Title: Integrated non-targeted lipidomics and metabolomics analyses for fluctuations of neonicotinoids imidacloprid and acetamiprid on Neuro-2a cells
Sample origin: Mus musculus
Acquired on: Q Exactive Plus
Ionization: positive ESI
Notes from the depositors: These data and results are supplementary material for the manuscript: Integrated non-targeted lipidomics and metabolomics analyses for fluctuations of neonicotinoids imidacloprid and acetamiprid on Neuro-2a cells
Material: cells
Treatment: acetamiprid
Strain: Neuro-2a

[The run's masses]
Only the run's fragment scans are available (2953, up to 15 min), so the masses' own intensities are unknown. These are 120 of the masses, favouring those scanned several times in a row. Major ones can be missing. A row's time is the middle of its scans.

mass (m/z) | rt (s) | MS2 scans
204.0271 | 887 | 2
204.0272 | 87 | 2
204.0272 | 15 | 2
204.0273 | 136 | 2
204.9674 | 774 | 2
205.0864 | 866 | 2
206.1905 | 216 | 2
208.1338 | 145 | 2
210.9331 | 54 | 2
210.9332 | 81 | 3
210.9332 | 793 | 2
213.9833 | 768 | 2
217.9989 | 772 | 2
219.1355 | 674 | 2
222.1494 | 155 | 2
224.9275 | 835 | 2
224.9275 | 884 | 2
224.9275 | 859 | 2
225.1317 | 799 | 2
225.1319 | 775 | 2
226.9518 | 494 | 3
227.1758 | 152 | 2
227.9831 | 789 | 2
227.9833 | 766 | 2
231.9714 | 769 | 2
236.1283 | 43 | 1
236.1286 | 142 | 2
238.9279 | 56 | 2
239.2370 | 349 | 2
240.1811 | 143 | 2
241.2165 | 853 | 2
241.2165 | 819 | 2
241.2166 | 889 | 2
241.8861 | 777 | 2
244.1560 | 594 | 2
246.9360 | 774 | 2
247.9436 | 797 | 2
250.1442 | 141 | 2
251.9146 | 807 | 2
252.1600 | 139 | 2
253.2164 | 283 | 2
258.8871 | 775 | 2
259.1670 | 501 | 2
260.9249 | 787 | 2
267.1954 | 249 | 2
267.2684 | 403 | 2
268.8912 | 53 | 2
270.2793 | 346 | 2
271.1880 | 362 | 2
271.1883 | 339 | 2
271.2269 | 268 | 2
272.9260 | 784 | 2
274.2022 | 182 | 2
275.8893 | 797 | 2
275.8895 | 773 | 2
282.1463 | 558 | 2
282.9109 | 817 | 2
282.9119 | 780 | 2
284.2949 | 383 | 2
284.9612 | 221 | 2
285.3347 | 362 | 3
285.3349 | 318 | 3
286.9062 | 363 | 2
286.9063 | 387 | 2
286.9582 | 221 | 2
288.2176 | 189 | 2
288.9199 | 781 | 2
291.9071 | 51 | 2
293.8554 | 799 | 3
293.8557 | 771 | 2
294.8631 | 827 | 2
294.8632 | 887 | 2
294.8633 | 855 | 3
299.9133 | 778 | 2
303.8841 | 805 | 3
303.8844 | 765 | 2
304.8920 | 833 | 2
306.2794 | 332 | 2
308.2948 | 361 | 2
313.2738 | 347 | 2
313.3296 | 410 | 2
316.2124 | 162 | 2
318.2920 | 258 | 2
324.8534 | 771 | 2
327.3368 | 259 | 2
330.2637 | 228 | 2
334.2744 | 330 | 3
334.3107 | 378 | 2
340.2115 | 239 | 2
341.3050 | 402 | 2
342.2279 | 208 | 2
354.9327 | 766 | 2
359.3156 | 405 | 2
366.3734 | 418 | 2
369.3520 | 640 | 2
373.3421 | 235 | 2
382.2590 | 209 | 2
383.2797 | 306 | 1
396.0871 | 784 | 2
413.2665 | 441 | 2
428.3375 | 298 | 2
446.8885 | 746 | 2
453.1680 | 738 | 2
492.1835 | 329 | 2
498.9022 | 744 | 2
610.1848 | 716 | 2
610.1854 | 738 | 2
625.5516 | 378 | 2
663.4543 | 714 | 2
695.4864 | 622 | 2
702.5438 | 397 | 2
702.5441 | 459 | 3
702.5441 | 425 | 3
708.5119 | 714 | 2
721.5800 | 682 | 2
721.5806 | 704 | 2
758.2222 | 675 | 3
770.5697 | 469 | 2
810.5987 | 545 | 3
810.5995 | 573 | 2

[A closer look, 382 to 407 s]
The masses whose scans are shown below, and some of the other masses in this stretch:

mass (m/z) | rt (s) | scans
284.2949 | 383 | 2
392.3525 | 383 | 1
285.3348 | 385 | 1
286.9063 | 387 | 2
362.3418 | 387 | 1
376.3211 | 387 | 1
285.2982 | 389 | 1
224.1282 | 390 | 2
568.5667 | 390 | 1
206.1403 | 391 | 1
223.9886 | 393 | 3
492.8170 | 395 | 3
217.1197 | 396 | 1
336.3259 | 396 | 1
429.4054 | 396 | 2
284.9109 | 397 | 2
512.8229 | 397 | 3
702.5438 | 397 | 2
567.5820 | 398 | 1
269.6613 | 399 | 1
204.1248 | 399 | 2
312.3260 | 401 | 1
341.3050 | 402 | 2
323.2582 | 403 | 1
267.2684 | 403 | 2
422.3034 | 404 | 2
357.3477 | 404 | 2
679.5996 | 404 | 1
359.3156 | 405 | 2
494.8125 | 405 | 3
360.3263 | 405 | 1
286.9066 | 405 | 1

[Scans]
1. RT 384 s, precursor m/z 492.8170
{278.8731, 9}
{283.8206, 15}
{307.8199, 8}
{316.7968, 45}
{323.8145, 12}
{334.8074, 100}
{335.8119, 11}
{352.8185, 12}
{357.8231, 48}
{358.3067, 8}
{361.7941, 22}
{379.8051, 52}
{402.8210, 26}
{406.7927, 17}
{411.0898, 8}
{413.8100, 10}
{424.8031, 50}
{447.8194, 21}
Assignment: Likely inorganic or metal-containing ion.

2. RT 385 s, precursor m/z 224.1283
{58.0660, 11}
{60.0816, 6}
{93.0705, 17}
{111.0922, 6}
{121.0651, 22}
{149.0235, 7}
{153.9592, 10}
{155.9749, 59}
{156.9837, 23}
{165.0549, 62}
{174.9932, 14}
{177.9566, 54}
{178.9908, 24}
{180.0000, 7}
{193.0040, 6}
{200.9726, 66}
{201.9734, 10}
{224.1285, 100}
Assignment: Tentative composition C12H18NO3+. Some main peaks are unassigned, so the spectrum may be mixed.

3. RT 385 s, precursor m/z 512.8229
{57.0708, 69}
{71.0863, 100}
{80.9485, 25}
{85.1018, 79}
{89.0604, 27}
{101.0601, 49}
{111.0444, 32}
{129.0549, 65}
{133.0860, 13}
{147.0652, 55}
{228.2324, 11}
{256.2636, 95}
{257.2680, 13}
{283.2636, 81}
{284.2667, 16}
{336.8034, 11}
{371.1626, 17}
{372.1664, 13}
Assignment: Low-mass fragments fit 101.0601 C5H9O2+, 89.0604 C4H9O2+, 85.1018 C6H13+, 71.0863 C5H11+, 57.0708 C4H9+. Possible markers: 89.0604 (polyethylene glycol unit). No formula scored well. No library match.

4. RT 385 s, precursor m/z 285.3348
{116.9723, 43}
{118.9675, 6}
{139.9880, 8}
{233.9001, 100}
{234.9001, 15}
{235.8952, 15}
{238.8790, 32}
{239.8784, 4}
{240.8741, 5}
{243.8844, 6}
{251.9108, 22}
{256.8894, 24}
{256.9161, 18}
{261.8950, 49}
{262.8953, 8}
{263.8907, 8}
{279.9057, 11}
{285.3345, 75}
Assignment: Likely inorganic or metal-containing ion.

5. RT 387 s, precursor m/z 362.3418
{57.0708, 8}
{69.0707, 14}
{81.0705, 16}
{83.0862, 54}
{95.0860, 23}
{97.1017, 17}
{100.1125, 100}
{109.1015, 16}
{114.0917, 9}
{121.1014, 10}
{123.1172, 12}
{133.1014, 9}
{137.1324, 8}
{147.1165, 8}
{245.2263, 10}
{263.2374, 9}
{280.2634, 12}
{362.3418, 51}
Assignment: Ion C24H44NO+, likely [M+H]+ of C24H43NO; structure open.
Annotated peaks:
- 362.3418 precursor
- 280.2634 C18H34NO+ (C6H10 lost)
- 263.2374 C18H31O+ (C6H13N lost)
- 245.2263 C18H29+ (C6H15NO lost)
- 147.1165 C11H15+
- 137.1324 C10H17+
- 133.1014 C10H13+
- 123.1172 C9H15+
- 121.1014 C9H13+
- 114.0917 C6H12NO+
- 109.1015 C8H13+
- 100.1125 C6H14N+
- 97.1017 C7H13+
- 95.0860 C7H11+
- 83.0862 C6H11+
- 81.0705 C6H9+
- 69.0707 C5H9+
- 57.0708 C4H9+

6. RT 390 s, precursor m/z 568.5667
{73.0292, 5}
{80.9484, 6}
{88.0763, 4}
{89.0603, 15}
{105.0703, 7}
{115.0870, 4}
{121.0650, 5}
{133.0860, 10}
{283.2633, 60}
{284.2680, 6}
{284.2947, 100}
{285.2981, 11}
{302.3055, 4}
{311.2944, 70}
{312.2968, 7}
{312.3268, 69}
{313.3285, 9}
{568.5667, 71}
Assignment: Ion formula C36H74NO3+; adduct and structure open.
Annotated peaks:
- 568.5667 precursor
- 312.3268 C20H42NO+
- 311.2944 C20H39O2+
- 302.3055 C18H40NO2+
- 284.2947 C18H38NO+
- 283.2633 C18H35O2+
- 121.0650 C8H9O+
- 105.0703 C8H9+
- 73.0292 C3H5O2+

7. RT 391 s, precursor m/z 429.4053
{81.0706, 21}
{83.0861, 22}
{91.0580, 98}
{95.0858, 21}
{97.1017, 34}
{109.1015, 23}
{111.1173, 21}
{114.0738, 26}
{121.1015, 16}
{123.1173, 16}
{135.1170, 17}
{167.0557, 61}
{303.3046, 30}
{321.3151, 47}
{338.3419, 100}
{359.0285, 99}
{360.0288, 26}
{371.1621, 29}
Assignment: Precursor loses C3H9NO2 to 338.3419. Low-mass fragments fit 135.1170 C10H15+, 123.1173 C9H15+, 121.1015 C9H13+, 111.1173 C8H15+, 109.1015 C8H13+, 97.1017 C7H13+, 95.0858 C7H11+, 83.0861 C6H11+, 81.0706 C6H9+. No formula scored well. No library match.

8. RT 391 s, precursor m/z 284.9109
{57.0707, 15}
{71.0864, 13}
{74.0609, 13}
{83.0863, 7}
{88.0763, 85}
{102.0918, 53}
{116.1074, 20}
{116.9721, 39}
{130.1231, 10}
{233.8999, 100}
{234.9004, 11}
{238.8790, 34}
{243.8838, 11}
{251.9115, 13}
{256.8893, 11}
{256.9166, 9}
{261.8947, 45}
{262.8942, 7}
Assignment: Likely inorganic or metal-containing ion. This scan alone may not settle the call.

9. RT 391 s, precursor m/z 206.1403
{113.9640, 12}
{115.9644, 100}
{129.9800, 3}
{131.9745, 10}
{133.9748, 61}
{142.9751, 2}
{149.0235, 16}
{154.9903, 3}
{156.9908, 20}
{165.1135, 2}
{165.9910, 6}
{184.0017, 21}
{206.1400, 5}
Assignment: Tentative composition C10H16N5+. The call may need more than this one scan. Some main peaks are unassigned, so the spectrum may be mixed.

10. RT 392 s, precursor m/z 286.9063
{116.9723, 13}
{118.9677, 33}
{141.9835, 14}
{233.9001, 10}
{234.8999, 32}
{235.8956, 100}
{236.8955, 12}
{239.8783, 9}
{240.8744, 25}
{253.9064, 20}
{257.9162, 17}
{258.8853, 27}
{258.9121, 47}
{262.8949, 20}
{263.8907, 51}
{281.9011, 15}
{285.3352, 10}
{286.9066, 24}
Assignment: Likely inorganic or metal-containing ion.

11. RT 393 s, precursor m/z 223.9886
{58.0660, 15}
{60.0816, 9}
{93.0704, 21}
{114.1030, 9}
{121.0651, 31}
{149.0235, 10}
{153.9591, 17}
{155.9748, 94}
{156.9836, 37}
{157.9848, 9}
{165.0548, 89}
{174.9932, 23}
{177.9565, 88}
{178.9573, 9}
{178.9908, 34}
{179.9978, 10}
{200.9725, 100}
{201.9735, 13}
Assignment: Likely inorganic or metal-containing ion. This scan alone may not settle the call.

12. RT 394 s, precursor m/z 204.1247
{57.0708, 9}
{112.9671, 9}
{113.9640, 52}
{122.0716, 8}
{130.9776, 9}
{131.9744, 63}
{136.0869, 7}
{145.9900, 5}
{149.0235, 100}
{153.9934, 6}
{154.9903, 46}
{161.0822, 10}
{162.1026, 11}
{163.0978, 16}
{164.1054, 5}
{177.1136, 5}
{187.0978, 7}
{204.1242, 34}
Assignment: Tentative composition C10H14N5+. The call may need more than this one scan. Some main peaks are unassigned, so the spectrum may be mixed.

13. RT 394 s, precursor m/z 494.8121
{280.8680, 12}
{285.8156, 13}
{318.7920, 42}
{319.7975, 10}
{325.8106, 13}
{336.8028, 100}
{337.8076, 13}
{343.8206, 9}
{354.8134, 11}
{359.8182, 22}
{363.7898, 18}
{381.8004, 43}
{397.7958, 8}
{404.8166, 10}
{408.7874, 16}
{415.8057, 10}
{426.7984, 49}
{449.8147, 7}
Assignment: Likely inorganic or metal-containing ion.

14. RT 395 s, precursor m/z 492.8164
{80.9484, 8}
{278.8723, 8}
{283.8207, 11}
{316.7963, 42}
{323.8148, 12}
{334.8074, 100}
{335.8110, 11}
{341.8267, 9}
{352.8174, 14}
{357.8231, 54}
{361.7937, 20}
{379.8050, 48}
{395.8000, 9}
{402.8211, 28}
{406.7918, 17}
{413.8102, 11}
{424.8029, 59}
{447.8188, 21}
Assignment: Likely inorganic or metal-containing ion.

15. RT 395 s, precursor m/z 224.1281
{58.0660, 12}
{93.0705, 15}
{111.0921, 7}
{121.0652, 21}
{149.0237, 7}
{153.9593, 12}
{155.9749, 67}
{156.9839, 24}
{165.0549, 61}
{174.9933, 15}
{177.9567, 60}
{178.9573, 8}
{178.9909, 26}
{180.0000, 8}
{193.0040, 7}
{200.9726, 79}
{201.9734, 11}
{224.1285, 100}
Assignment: Tentative composition C12H18NO3+. Some main peaks are unassigned, so the spectrum may be mixed.

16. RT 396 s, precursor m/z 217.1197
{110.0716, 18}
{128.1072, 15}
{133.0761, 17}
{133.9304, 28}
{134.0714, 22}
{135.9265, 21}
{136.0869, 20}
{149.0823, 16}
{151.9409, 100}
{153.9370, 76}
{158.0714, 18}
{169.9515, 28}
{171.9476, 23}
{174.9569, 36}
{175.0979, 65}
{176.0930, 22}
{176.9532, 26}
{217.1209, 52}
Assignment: Tentative composition C10H13N6+. The call may need more than this one scan.

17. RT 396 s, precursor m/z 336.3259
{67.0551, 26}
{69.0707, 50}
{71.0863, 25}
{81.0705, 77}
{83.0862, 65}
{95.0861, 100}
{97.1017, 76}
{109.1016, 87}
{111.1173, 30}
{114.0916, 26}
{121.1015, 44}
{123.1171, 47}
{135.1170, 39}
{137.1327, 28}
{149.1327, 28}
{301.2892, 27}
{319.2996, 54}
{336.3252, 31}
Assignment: Ion C22H42NO+, likely [M+H]+ of C22H41NO; structure open.
Annotated peaks:
- 336.3252 precursor
- 319.2996 C22H39O+ (NH3 lost)
- 301.2892 C22H37+ (H2O + NH3 lost)
- 149.1327 C11H17+ (C11H25NO lost)
- 137.1327 C10H17+ (C12H25NO lost)
- 135.1170 C10H15+
- 123.1171 C9H15+
- 121.1015 C9H13+
- 114.0916 C6H12NO+
- 111.1173 C8H15+
- 109.1016 C8H13+
- 97.1017 C7H13+
- 95.0861 C7H11+
- 83.0862 C6H11+
- 81.0705 C6H9+
- 71.0863 C5H11+
- 69.0707 C5H9+
- 67.0551 C5H7+

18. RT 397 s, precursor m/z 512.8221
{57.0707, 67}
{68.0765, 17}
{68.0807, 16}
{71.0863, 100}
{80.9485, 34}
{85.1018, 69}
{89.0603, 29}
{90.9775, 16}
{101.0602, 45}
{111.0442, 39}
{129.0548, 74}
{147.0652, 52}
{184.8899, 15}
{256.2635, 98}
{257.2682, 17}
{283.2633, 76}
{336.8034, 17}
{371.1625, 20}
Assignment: Low-mass fragments fit 101.0602 C5H9O2+, 89.0603 C4H9O2+, 85.1018 C6H13+, 71.0863 C5H11+, 57.0707 C4H9+. Possible markers: 89.0603 (polyethylene glycol unit). No formula scored well. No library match.

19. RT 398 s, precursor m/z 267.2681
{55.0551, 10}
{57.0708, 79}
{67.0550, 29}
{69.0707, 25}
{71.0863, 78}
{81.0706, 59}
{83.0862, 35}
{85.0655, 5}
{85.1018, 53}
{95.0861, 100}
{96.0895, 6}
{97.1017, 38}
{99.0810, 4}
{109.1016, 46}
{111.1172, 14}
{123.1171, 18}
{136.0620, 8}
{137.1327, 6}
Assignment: Ion formula C18H35O+; adduct and structure open.
Annotated peaks:
- 137.1327 C10H17+ (C8H18O lost)
- 123.1171 C9H15+ (C9H20O lost)
- 111.1172 C8H15+ (C10H20O lost)
- 109.1016 C8H13+ (C10H22O lost)
- 99.0810 C6H11O+ (C12H24 lost)
- 97.1017 C7H13+ (C11H22O lost)
- 95.0861 C7H11+ (C11H24O lost)
- 85.1018 C6H13+ (C12H22O lost)
- 85.0655 C5H9O+ (C13H26 lost)
- 83.0862 C6H11+ (C12H24O lost)
- 81.0706 C6H9+ (C12H26O lost)
- 71.0863 C5H11+ (C13H24O lost)
- 69.0707 C5H9+ (C13H26O lost)
- 67.0550 C5H7+
- 57.0708 C4H9+
- 55.0551 C4H7+

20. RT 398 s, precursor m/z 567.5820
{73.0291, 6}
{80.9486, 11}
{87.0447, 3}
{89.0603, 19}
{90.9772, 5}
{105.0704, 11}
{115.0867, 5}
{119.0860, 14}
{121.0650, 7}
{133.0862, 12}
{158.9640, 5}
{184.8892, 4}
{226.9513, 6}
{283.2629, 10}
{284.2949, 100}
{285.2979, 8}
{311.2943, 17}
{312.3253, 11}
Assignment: Ion formula C36H75N2O2+; adduct and structure open.
Annotated peaks:
- 311.2943 C20H39O2+
- 284.2949 C18H38NO+
- 283.2629 C18H35O2+
- 121.0650 C8H9O+
- 119.0860 C9H11+
- 115.0867 C5H11N2O+
- 105.0704 C8H9+
- 73.0291 C3H5O2+

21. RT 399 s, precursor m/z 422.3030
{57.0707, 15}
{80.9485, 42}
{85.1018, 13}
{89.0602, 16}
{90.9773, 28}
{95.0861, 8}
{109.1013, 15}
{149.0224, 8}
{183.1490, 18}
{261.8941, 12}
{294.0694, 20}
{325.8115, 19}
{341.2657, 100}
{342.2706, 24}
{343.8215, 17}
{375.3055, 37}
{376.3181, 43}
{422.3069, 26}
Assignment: Ion formula C23H45KNO3+; adduct and structure open. This ion alone may not settle the call.

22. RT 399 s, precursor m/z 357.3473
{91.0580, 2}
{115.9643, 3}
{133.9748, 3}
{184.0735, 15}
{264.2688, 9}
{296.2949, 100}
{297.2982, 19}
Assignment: Tentative composition C21H45N2O2+.
Chance of each structure for C21H44N2O2 [M+H]+:
- 3-(hexadecanoylamino)-N,N-dimethylpropan-1-amine oxide, CCCCCCCCCCCCCCCC(=O)NCCC[N+](C)(C)[O-]: 0.43
- none of these: 0.57
Annotated peaks:
- 296.2949 C19H38NO+ (C2H7NO lost)
- 264.2688 C18H34N+

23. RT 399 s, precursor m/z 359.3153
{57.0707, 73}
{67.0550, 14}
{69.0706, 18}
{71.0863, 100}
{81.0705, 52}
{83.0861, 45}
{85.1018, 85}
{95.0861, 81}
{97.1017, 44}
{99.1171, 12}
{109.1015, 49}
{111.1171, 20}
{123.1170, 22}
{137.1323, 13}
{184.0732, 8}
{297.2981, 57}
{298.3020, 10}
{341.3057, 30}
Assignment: [M+H]+ of MG 18:0, C21H42O4; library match, given at the level the spectrum supports. The spectrum gives chain length, not branching or attachment site.
Annotated peaks:
- 341.3057 C21H41O3+ (H2O lost)
- 137.1323 C10H17+
- 123.1170 C9H15+
- 111.1171 C8H15+
- 109.1015 C8H13+
- 99.1171 C7H15+
- 97.1017 C7H13+
- 95.0861 C7H11+
- 85.1018 C6H13+
- 83.0861 C6H11+
- 81.0705 C6H9+
- 71.0863 C5H11+
- 69.0706 C5H9+
- 67.0550 C5H7+
- 57.0707 C4H9+

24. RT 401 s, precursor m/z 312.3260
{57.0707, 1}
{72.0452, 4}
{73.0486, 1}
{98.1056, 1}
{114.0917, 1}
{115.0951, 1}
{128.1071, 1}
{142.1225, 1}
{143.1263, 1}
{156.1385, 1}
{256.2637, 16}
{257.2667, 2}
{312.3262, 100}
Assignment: [M+H]+ of C20H41NO; a weak lead is N-ethyloctadecanamide, CCCCCCCCCCCCCCCCCC(=O)NCC or something close to it. Class: Fatty Acyls.
Annotated peaks:
- 312.3262 precursor
- 256.2637 C16H34NO+ (C4H8 lost)
- 156.1385 C9H18NO+ (C11H24 lost)
- 142.1225 C8H16NO+ (C12H26 lost)
- 128.1071 C7H14NO+ (C13H28 lost)
- 114.0917 C6H12NO+ (C14H30 lost)
- 72.0452 C3H6NO+
- 57.0707 C4H9+

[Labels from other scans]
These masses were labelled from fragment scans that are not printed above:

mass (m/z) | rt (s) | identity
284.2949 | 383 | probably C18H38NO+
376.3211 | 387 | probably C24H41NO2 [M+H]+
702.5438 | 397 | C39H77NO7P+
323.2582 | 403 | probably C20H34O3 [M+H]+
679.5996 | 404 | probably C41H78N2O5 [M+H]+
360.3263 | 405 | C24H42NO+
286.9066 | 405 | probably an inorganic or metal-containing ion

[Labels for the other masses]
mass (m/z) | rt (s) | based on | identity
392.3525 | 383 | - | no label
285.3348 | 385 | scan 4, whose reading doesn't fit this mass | no label
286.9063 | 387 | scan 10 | probably an inorganic or metal-containing ion
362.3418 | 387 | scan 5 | probably C24H43NO [M+H]+
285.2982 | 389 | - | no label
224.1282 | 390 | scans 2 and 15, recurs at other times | tentatively C12H18NO3+ (the spectrum may be mixed) (perhaps background, or a peak's tail)
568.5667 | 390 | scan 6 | C36H74NO3+
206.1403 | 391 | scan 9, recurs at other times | tentatively C10H16N5+ (the spectrum may be mixed) (perhaps background, or a peak's tail)
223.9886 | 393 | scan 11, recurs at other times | probably an inorganic or metal-containing ion (perhaps background, or a peak's tail)
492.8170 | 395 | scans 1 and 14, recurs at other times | probably an inorganic or metal-containing ion (perhaps background, or a peak's tail)
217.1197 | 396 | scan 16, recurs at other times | tentatively C10H13N6+ (perhaps background, or a peak's tail)
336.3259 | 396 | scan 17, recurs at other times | probably C22H41NO [M+H]+ (perhaps background, or a peak's tail)
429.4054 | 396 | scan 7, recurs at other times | no label (perhaps background, or a peak's tail)
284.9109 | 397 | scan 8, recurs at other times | probably an inorganic or metal-containing ion (perhaps background, or a peak's tail)
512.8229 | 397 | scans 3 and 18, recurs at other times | no label (perhaps background, or a peak's tail)
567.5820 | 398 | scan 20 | C36H75N2O2+
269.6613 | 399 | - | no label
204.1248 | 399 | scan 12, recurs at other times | tentatively C10H14N5+ (the spectrum may be mixed) (perhaps background, or a peak's tail)
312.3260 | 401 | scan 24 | tentatively N-ethyloctadecanamide or an isomer, C20H41NO [M+H]+, usually a lab contaminant
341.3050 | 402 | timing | probably [M+H-H2O]+ of the molecule that gives 359.3156 (putatively MG 18:0)
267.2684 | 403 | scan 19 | C18H35O+
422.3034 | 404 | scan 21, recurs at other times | probably C23H45KNO3+ (perhaps background, or a peak's tail)
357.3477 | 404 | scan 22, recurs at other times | tentatively C21H45N2O2+ (perhaps background, or a peak's tail)
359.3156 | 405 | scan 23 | putatively MG 18:0, C21H42O4 [M+H]+
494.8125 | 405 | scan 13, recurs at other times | probably an inorganic or metal-containing ion (perhaps background, or a peak's tail)

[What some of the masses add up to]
- At 405 s, 2 masses probably come from one molecule, putatively MG 18:0 (C21H42O4): 359.3156 [M+H]+ and 341.3050 [M+H-H2O]+.